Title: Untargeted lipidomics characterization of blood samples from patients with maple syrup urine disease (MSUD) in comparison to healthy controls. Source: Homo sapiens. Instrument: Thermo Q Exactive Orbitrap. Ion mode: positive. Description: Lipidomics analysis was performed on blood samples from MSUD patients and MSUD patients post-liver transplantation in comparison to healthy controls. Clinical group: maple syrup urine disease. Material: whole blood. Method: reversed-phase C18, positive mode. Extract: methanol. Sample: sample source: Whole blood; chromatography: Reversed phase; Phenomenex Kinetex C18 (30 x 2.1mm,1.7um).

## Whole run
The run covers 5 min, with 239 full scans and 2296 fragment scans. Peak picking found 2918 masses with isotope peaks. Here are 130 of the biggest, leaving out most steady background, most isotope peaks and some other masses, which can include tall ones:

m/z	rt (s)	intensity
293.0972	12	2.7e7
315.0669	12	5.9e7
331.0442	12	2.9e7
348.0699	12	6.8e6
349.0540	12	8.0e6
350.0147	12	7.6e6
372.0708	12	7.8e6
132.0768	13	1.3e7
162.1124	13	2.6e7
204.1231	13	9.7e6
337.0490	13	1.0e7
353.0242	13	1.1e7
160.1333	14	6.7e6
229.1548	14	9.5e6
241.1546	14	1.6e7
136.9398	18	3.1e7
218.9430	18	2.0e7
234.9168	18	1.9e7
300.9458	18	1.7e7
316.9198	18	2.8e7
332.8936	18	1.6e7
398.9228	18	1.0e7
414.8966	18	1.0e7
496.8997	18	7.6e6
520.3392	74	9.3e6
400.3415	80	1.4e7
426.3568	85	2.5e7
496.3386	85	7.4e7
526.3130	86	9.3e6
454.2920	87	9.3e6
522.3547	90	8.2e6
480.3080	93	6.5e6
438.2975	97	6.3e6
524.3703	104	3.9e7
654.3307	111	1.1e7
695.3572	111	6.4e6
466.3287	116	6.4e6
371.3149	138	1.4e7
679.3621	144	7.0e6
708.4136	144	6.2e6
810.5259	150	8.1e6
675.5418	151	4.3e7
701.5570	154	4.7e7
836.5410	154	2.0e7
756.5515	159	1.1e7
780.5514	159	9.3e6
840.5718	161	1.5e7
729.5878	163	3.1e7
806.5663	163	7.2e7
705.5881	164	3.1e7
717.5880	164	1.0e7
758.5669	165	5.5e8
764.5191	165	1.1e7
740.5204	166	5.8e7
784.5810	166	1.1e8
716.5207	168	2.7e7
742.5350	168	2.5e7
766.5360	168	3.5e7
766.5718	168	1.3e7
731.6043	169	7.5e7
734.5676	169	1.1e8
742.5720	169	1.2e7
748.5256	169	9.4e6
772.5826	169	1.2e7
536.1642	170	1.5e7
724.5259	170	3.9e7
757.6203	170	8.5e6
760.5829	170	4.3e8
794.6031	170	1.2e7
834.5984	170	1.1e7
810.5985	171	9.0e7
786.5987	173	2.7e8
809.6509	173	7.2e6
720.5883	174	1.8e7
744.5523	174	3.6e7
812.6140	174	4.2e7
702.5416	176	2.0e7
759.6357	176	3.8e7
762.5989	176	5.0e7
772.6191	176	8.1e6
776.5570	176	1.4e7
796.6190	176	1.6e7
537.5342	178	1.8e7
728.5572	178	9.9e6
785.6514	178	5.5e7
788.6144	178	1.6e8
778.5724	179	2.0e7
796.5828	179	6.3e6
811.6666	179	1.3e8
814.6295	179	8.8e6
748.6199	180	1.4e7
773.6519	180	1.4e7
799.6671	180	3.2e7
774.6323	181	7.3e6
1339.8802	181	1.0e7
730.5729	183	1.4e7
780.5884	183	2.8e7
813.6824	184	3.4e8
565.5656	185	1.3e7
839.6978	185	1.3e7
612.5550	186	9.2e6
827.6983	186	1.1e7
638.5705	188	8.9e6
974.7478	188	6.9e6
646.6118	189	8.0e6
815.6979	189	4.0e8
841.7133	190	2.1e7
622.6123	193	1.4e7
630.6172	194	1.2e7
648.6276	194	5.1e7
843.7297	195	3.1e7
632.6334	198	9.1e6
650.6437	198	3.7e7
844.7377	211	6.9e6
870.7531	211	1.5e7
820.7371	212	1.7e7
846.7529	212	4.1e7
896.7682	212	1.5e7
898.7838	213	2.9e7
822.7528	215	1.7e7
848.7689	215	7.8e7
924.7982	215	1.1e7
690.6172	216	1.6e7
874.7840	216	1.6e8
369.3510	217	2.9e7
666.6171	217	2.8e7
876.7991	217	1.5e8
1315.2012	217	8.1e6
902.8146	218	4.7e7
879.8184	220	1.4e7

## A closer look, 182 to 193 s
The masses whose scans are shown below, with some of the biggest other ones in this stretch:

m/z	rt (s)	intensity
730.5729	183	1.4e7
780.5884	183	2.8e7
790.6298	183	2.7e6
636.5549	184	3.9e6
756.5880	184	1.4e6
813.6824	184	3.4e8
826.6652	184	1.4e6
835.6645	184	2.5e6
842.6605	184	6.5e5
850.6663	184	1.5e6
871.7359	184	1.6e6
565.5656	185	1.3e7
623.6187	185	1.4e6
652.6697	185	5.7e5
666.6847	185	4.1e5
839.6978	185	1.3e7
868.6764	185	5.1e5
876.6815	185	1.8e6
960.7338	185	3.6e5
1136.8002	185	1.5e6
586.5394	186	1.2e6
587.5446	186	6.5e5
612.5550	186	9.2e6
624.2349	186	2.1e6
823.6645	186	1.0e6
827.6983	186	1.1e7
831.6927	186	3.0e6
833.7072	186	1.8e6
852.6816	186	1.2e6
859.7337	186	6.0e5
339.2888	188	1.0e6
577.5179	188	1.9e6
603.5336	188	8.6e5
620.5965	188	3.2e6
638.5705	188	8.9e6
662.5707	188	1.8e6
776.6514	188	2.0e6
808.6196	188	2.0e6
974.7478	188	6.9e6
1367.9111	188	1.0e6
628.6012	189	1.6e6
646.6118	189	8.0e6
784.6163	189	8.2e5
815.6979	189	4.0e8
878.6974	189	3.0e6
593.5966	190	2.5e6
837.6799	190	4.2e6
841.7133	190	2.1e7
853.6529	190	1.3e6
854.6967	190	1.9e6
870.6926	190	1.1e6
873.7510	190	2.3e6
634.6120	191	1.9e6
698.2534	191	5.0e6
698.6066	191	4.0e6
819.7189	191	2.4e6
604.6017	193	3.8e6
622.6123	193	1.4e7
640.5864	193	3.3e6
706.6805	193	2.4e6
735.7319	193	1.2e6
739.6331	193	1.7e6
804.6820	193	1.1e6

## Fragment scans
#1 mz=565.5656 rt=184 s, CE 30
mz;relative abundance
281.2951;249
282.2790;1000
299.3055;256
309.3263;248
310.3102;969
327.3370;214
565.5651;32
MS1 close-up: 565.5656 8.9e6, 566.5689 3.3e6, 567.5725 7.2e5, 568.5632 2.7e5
[M+H]+ of C36H72N2O2; probably N-[2-(hexadecanoylamino)ethyl]octadecanamide, CCCCCCCCCCCCCCCCCC(=O)NCCNC(=O)CCCCCCCCCCCCCCC or a near isomer. Class: Fatty Acyls.
Fragment ions: 281.2951 C18H37N2+ | 282.2790 C18H36NO+ | 299.3055 C18H39N2O+ | 309.3263 C20H41N2+ | 310.3102 C20H40NO+ | 327.3370 C20H43N2O+ | 565.5651 C36H73N2O2+ precursor

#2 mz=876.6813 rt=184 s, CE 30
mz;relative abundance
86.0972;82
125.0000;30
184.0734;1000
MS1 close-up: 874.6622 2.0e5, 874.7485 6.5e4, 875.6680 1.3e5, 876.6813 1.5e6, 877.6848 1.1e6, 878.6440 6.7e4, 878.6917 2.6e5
Likely the lipid PC O-44:6 (C52H94NO7P, [M+H]+).
Fragment ions: 86.0972 C5H12N+ | 184.0734 C5H15NO4P+

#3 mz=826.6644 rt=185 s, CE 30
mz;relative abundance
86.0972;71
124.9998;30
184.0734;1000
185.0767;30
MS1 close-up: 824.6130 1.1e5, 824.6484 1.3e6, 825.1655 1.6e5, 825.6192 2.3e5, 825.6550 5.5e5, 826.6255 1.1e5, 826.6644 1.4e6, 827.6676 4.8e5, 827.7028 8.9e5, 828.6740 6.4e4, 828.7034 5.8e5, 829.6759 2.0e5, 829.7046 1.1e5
[M+H]+ of PC O-40:3, C48H92NO7P (rule-based lipid annotation).
Fragment ions: 86.0972 C5H12N+ | 184.0734 C5H15NO4P+

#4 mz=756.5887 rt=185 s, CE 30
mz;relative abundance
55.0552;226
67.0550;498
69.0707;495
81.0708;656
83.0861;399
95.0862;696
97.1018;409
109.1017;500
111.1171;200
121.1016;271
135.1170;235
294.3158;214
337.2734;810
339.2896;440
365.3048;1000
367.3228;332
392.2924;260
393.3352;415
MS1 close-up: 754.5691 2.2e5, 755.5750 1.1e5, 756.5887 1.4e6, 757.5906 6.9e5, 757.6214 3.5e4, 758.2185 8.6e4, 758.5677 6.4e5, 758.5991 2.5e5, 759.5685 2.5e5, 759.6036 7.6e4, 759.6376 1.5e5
The ion is C43H83NO7P+. Class: Glycerophospholipids.
Fragment ions: 55.0552 C4H7+ | 67.0550 C5H7+ | 69.0707 C5H9+ | 81.0708 C6H9+ | 83.0861 C6H11+ | 95.0862 C7H11+ | 97.1018 C7H13+ | 109.1017 C8H13+ | 111.1171 C8H15+ | 121.1016 C9H13+ | 135.1170 C10H15+ | 294.3158 C20H40N+ | 337.2734 C21H37O3+ | 339.2896 C21H39O3+ | 365.3048 C23H41O3+ | 367.3228 C23H43O3+ | 392.2924 C20H43NO4P+

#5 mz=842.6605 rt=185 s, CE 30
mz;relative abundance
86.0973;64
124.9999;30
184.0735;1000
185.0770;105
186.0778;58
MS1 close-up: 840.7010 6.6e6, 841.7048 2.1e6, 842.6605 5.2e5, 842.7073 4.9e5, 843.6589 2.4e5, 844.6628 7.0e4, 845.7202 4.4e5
[M+H]+ of PC 40:2, C48H92NO8P (rule-based lipid annotation).
Fragment ions: 86.0973 C5H12N+ | 184.0735 C5H15NO4P+

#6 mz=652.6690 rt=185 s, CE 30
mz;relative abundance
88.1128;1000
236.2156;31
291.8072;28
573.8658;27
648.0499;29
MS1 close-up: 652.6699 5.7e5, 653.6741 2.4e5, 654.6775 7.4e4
Ranked ion formulas (unconfirmed): C41H86N3O2+ 0.08. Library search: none.

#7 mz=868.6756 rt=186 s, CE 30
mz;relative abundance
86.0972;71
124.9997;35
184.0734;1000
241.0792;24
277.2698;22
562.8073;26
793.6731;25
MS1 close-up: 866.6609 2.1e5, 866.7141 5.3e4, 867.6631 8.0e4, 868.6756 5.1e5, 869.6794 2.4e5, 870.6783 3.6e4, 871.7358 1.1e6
PC 42:3, C50H94NO8P, [M+H]+; phosphatidylcholine by its class-specific fragments.
Fragment ions: 86.0972 C5H12N+ | 184.0734 C5H15NO4P+

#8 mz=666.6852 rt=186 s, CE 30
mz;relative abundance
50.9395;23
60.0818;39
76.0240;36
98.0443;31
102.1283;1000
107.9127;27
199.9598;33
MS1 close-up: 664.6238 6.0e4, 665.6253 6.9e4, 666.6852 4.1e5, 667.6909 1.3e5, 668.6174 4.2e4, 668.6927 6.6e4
Ranked ion formulas (unconfirmed): C42H88N3O2+ 0.18. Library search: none.

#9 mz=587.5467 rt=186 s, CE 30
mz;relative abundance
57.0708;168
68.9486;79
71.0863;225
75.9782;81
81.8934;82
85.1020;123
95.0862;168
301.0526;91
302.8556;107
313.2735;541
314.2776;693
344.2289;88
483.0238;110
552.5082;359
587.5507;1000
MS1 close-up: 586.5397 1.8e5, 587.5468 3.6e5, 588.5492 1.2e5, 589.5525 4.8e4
The ion is C36H72N2NaO2+. Another ion of the same compound would help confirm this.

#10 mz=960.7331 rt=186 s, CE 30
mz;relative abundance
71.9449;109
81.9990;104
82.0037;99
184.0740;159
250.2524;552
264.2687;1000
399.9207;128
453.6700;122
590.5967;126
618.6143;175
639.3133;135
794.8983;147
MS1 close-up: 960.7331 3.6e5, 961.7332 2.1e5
Likely the lipid Hex2Cer 41:1;O2 (C53H101NO13, [M+H]+).

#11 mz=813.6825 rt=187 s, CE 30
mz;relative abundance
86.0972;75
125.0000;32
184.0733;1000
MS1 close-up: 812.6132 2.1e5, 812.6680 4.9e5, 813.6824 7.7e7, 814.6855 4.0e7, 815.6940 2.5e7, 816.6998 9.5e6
Lipid SM 42:2;O2 (C47H93N2O6P, [M+H]+); chains and positions are not fixed.
Fragment ions: 86.0972 C5H12N+ | 184.0733 C5H15NO4P+

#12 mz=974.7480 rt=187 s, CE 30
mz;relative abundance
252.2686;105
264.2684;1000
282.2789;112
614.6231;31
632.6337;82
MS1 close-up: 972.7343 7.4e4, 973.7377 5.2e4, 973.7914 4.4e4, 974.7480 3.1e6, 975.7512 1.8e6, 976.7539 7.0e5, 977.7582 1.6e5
Likely formula C54H103NO13 ([M+H]+, ion C54H104NO13+). Class: Sphingolipids.
Fragment ions: 252.2686 C17H34N+ | 264.2684 C18H34N+ | 282.2789 C18H36NO+ | 632.6337 C42H82NO2+

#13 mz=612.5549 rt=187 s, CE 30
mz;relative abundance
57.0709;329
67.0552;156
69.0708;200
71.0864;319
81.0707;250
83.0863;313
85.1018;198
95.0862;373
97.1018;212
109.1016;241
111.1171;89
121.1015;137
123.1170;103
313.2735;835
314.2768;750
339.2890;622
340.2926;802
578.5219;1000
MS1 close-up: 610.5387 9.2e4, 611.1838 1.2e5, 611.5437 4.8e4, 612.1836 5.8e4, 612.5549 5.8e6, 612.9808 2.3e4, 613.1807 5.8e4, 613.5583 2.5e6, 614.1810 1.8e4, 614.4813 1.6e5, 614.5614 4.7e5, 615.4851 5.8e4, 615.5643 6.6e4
The ion is C37H74NO5+. Class: Glycerolipids.
Fragment ions: 57.0709 C4H9+ | 67.0552 C5H7+ | 69.0708 C5H9+ | 71.0864 C5H11+ | 81.0707 C6H9+ | 83.0863 C6H11+ | 85.1018 C6H13+ | 95.0862 C7H11+ | 97.1018 C7H13+ | 109.1016 C8H13+ | 111.1171 C8H15+ | 121.1015 C9H13+ | 123.1170 C9H15+ | 313.2735 C19H37O3+ | 339.2890 C21H39O3+

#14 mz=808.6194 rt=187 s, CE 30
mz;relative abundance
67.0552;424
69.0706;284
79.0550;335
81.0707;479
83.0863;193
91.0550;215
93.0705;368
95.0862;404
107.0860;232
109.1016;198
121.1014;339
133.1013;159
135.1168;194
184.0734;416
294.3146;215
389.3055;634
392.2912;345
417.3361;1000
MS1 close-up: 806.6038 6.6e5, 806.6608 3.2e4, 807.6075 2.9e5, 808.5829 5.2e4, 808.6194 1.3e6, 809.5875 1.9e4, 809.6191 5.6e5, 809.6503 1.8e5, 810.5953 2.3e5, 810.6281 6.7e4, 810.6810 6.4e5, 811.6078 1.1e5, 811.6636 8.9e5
The ion is C47H87NO7P+. Class: Glycerophospholipids. This scan alone may not settle the call.
Fragment ions: 67.0552 C5H7+ | 69.0706 C5H9+ | 79.0550 C6H7+ | 81.0707 C6H9+ | 83.0863 C6H11+ | 91.0550 C7H7+ | 93.0705 C7H9+ | 95.0862 C7H11+ | 107.0860 C8H11+ | 109.1016 C8H13+ | 121.1014 C9H13+ | 133.1013 C10H13+ | 135.1168 C10H15+ | 184.0734 C5H15NO4P+ | 389.3055 C25H41O3+ | 417.3361 C27H45O3+

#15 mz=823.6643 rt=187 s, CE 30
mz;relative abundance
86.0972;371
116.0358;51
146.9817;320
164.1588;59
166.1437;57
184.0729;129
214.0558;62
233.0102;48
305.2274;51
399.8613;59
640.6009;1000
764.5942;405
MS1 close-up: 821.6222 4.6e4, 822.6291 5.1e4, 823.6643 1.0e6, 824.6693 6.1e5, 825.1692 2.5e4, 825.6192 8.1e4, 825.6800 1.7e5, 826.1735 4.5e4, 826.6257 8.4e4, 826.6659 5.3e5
Likely formula C46H93N2O6P ([M+Na]+, ion C46H93N2NaO6P+). Class: Sphingolipids.
Fragment ions: 86.0972 C5H12N+ | 305.2274 C23H29+ | 640.6009 C41H79NNaO2+ | 764.5942 C43H84NNaO6P+

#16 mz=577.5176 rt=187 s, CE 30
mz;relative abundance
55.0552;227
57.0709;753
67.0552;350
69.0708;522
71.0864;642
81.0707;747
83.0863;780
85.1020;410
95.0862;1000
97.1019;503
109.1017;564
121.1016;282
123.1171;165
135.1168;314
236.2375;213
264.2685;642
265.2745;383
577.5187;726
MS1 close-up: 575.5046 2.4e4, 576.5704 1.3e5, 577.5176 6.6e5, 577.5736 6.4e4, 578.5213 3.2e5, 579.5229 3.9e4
The ion is C37H69O4+. Class: Glycerolipids.
Fragment ions: 55.0552 C4H7+ | 57.0709 C4H9+ | 67.0552 C5H7+ | 69.0708 C5H9+ | 71.0864 C5H11+ | 81.0707 C6H9+ | 83.0863 C6H11+ | 85.1020 C6H13+ | 95.0862 C7H11+ | 97.1019 C7H13+ | 109.1017 C8H13+ | 121.1016 C9H13+ | 123.1171 C9H15+ | 135.1168 C10H15+ | 577.5187 C37H69O4+ precursor

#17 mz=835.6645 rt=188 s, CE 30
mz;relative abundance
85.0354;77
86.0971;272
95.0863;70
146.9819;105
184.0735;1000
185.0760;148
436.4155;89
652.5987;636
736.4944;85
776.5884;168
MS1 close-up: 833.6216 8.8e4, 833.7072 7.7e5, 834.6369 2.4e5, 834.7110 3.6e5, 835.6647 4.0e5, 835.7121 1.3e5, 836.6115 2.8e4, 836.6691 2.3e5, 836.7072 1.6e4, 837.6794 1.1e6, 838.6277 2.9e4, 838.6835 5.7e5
Elutes with scan 11, and together they fit one molecule, C47H93N2O6P, as [M+H]+ there and [M+Na]+ here. So this ion is probably C47H93N2NaO6P+.
Fragment ions: 86.0971 C5H12N+ | 95.0863 C7H11+ | 146.9819 C2H5NaO4P+

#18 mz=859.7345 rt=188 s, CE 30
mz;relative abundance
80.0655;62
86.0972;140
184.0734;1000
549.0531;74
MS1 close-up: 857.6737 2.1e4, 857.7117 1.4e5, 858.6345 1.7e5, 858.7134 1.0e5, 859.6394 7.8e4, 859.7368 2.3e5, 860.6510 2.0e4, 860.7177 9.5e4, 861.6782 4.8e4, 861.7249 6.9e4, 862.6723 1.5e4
Likely the lipid PC O-42:1 (C50H100NO7P, [M+H]+). The selected precursor is its M+1 isotope peak.

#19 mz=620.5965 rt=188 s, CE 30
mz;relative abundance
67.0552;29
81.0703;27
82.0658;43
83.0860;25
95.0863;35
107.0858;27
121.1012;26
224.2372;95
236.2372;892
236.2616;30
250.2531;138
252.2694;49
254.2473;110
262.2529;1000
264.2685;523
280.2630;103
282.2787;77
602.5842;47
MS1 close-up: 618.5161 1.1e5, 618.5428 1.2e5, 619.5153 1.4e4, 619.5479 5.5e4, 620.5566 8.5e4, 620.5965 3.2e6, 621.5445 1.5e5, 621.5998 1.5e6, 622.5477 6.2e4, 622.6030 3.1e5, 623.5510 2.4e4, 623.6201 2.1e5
Level 3: Cer 40:2;O2 | C40H77NO3 | [M+H]+. Only the total of carbons and double bonds is known.
Fragment ions: 82.0658 C5H8N+ | 224.2372 C15H30N+ | 236.2372 C16H30N+ | 250.2531 C17H32N+ | 252.2694 C17H34N+ | 262.2529 C18H32N+ | 264.2685 C18H34N+

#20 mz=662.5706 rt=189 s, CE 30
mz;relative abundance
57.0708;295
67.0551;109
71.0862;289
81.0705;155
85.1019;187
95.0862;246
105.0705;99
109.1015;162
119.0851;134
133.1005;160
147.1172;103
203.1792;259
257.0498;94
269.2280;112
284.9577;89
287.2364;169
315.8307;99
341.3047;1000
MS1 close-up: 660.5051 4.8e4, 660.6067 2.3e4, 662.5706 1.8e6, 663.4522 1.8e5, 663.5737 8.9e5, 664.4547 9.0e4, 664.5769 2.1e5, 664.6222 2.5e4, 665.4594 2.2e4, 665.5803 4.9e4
Tentative composition C41H76NO5+.
Fragment ions: 57.0708 C4H9+ | 67.0551 C5H7+ | 71.0862 C5H11+ | 81.0705 C6H9+ | 85.1019 C6H13+ | 95.0862 C7H11+ | 105.0705 C8H9+ | 109.1015 C8H13+ | 119.0851 C9H11+ | 147.1172 C11H15+ | 269.2280 C20H29+ | 341.3047 C21H41O3+

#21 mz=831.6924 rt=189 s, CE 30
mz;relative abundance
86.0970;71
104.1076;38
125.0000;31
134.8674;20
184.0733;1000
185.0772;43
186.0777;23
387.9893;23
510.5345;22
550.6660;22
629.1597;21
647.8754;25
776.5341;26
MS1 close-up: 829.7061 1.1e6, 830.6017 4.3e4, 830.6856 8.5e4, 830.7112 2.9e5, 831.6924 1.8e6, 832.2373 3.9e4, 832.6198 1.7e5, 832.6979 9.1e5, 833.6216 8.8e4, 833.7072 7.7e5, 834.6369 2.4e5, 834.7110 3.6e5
The ion is C47H96N2O7P+. Another ion of the same compound would help confirm this.
Fragment ions: 86.0970 C5H12N+ | 184.0733 C5H15NO4P+

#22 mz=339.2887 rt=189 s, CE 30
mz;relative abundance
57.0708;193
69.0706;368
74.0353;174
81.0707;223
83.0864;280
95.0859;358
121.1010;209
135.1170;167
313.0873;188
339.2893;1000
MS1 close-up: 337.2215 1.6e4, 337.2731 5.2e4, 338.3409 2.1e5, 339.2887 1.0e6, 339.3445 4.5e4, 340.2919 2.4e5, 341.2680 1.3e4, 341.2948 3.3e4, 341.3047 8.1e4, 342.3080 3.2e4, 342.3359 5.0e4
Elutes with scan 13, whose fragments include this mass, so it may be a piece broken off in the ion source. From this scan alone: The ion is C21H39O3+. May be an in-source fragment.
Fragment ions: 57.0708 C4H9+ | 69.0706 C5H9+ | 81.0707 C6H9+ | 83.0864 C6H11+ | 95.0859 C7H11+ | 121.1010 C9H13+ | 135.1170 C10H15+ | 339.2893 C21H39O3+ precursor

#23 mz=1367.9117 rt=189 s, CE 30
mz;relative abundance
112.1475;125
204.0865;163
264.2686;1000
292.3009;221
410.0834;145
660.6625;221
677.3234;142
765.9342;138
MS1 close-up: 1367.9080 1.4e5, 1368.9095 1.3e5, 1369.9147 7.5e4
Likely formula C70H130N2O23 ([M+H]+, ion C70H131N2O23+).
Fragment ions: 204.0865 C8H14NO5+ | 264.2686 C18H34N+ | 292.3009 C20H38N+

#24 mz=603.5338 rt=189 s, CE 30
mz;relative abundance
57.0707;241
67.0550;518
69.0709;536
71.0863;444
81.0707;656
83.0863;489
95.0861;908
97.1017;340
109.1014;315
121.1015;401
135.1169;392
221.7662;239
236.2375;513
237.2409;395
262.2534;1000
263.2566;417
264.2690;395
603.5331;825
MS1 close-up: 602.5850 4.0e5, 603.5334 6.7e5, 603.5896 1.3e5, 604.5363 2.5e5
No confident formula. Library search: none.

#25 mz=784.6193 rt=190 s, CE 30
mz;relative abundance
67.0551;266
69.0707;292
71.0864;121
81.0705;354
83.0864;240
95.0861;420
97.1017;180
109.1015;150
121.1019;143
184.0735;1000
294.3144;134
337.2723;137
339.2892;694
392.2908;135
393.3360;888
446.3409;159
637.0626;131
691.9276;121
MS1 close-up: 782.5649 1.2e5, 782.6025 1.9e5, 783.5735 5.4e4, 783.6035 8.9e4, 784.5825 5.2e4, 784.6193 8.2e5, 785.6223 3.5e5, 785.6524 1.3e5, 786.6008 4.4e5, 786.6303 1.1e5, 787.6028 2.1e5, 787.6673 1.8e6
Tentative composition C45H87NO7P+. Class: Glycerophospholipids.
Fragment ions: 67.0551 C5H7+ | 69.0707 C5H9+ | 71.0864 C5H11+ | 81.0705 C6H9+ | 83.0864 C6H11+ | 95.0861 C7H11+ | 97.1017 C7H13+ | 109.1015 C8H13+ | 121.1019 C9H13+ | 184.0735 C5H15NO4P+ | 339.2892 C21H39O3+ | 393.3360 C25H45O3+ | 446.3409 C24H49NO4P+

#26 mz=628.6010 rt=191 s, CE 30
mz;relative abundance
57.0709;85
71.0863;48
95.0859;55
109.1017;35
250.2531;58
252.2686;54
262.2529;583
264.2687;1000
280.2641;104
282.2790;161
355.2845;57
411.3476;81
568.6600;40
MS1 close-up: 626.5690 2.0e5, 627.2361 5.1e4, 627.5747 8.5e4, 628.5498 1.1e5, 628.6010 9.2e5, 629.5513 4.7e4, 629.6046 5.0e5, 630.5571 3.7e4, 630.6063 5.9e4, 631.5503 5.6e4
ceramide; Cer 42:3;O2; C42H79NO3; [M+H-H2O]+.
Fragment ions: 57.0709 C4H9+ | 71.0863 C5H11+ | 95.0859 C7H11+ | 250.2531 C17H32N+ | 252.2686 C17H34N+ | 262.2529 C18H32N+ | 264.2687 C18H34N+ | 280.2641 C18H34NO+ | 282.2790 C18H36NO+

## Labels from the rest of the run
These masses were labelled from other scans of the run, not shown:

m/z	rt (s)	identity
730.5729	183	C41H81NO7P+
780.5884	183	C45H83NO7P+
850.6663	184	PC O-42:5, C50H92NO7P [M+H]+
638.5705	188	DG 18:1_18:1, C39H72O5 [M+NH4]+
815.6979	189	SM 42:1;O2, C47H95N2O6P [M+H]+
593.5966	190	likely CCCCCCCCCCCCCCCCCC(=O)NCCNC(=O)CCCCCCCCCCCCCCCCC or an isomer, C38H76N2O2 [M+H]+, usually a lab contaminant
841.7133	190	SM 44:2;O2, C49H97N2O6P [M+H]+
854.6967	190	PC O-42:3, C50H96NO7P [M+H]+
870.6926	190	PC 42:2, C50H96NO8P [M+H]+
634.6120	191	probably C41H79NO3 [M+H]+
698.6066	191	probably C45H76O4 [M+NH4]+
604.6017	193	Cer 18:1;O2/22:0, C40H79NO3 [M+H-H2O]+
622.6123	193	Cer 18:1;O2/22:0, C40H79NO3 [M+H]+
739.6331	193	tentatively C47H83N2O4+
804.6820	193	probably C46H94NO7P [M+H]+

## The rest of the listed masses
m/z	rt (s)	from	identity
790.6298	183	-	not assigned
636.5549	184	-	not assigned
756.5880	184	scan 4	C43H83NO7P+
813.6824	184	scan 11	SM 42:2;O2, C47H93N2O6P [M+H]+
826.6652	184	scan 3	PC O-40:3, C48H92NO7P [M+H]+
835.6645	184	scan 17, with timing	probably [M+Na]+ of the molecule that gives 813.6824 (SM 42:2;O2)
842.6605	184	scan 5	PC 40:2, C48H92NO8P [M+H]+
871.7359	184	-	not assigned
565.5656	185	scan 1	likely N-[2-(hexadecanoylamino)ethyl]octadecanamide or an isomer, C36H72N2O2 [M+H]+, usually a lab contaminant
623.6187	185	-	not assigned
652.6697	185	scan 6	not assigned
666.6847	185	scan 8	not assigned
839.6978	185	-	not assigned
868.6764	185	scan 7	PC 42:3, C50H94NO8P [M+H]+
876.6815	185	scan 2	likely PC O-44:6, C52H94NO7P [M+H]+
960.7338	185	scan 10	likely Hex2Cer 41:1;O2, C53H101NO13 [M+H]+
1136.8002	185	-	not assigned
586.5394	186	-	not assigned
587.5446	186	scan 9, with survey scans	probably an isotope peak of 586.5394, and not the ion that its scan alone suggests
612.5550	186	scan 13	C37H74NO5+
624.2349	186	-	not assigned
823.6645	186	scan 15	probably C46H93N2O6P [M+Na]+
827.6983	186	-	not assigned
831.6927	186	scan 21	probably C47H96N2O7P+
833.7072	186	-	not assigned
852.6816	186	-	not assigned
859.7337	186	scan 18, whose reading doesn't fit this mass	not assigned
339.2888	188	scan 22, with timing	C21H39O3+, probably an in-source fragment of the molecule that gives 612.5550 (C37H74NO5+)
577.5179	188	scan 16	C37H69O4+
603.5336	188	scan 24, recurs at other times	not assigned (perhaps background, or a peak's tail)
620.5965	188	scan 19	Cer 40:2;O2, C40H77NO3 [M+H]+
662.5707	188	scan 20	tentatively C41H76NO5+
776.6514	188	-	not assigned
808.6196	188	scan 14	probably C47H87NO7P+
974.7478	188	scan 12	probably C54H103NO13 [M+H]+
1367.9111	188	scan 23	probably C70H130N2O23 [M+H]+
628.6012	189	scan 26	Cer 42:3;O2, C42H79NO3 [M+H-H2O]+
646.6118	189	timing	probably [M+H]+ of the molecule that gives 628.6012 (Cer 42:3;O2)
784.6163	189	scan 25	tentatively C45H87NO7P+
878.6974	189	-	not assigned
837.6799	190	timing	probably [M+Na]+ of the molecule that gives 815.6979 (SM 42:1;O2)
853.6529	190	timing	probably [M+K]+ of the molecule that gives 815.6979 (SM 42:1;O2)
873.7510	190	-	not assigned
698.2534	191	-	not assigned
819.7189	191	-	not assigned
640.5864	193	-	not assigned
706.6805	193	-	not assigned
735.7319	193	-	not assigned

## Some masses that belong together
- At 184 s, 2 masses probably come from one molecule, SM 42:2;O2 (C47H93N2O6P): 813.6824 [M+H]+ and 835.6645 [M+Na]+.
- At 189 s, 3 masses probably come from one molecule, SM 42:1;O2 (C47H95N2O6P): 815.6979 [M+H]+, 837.6799 [M+Na]+ and 853.6529 [M+K]+.
- At 189 s, 2 masses probably come from one molecule, Cer 42:3;O2 (C42H79NO3): 628.6012 [M+H-H2O]+ and 646.6118 [M+H]+.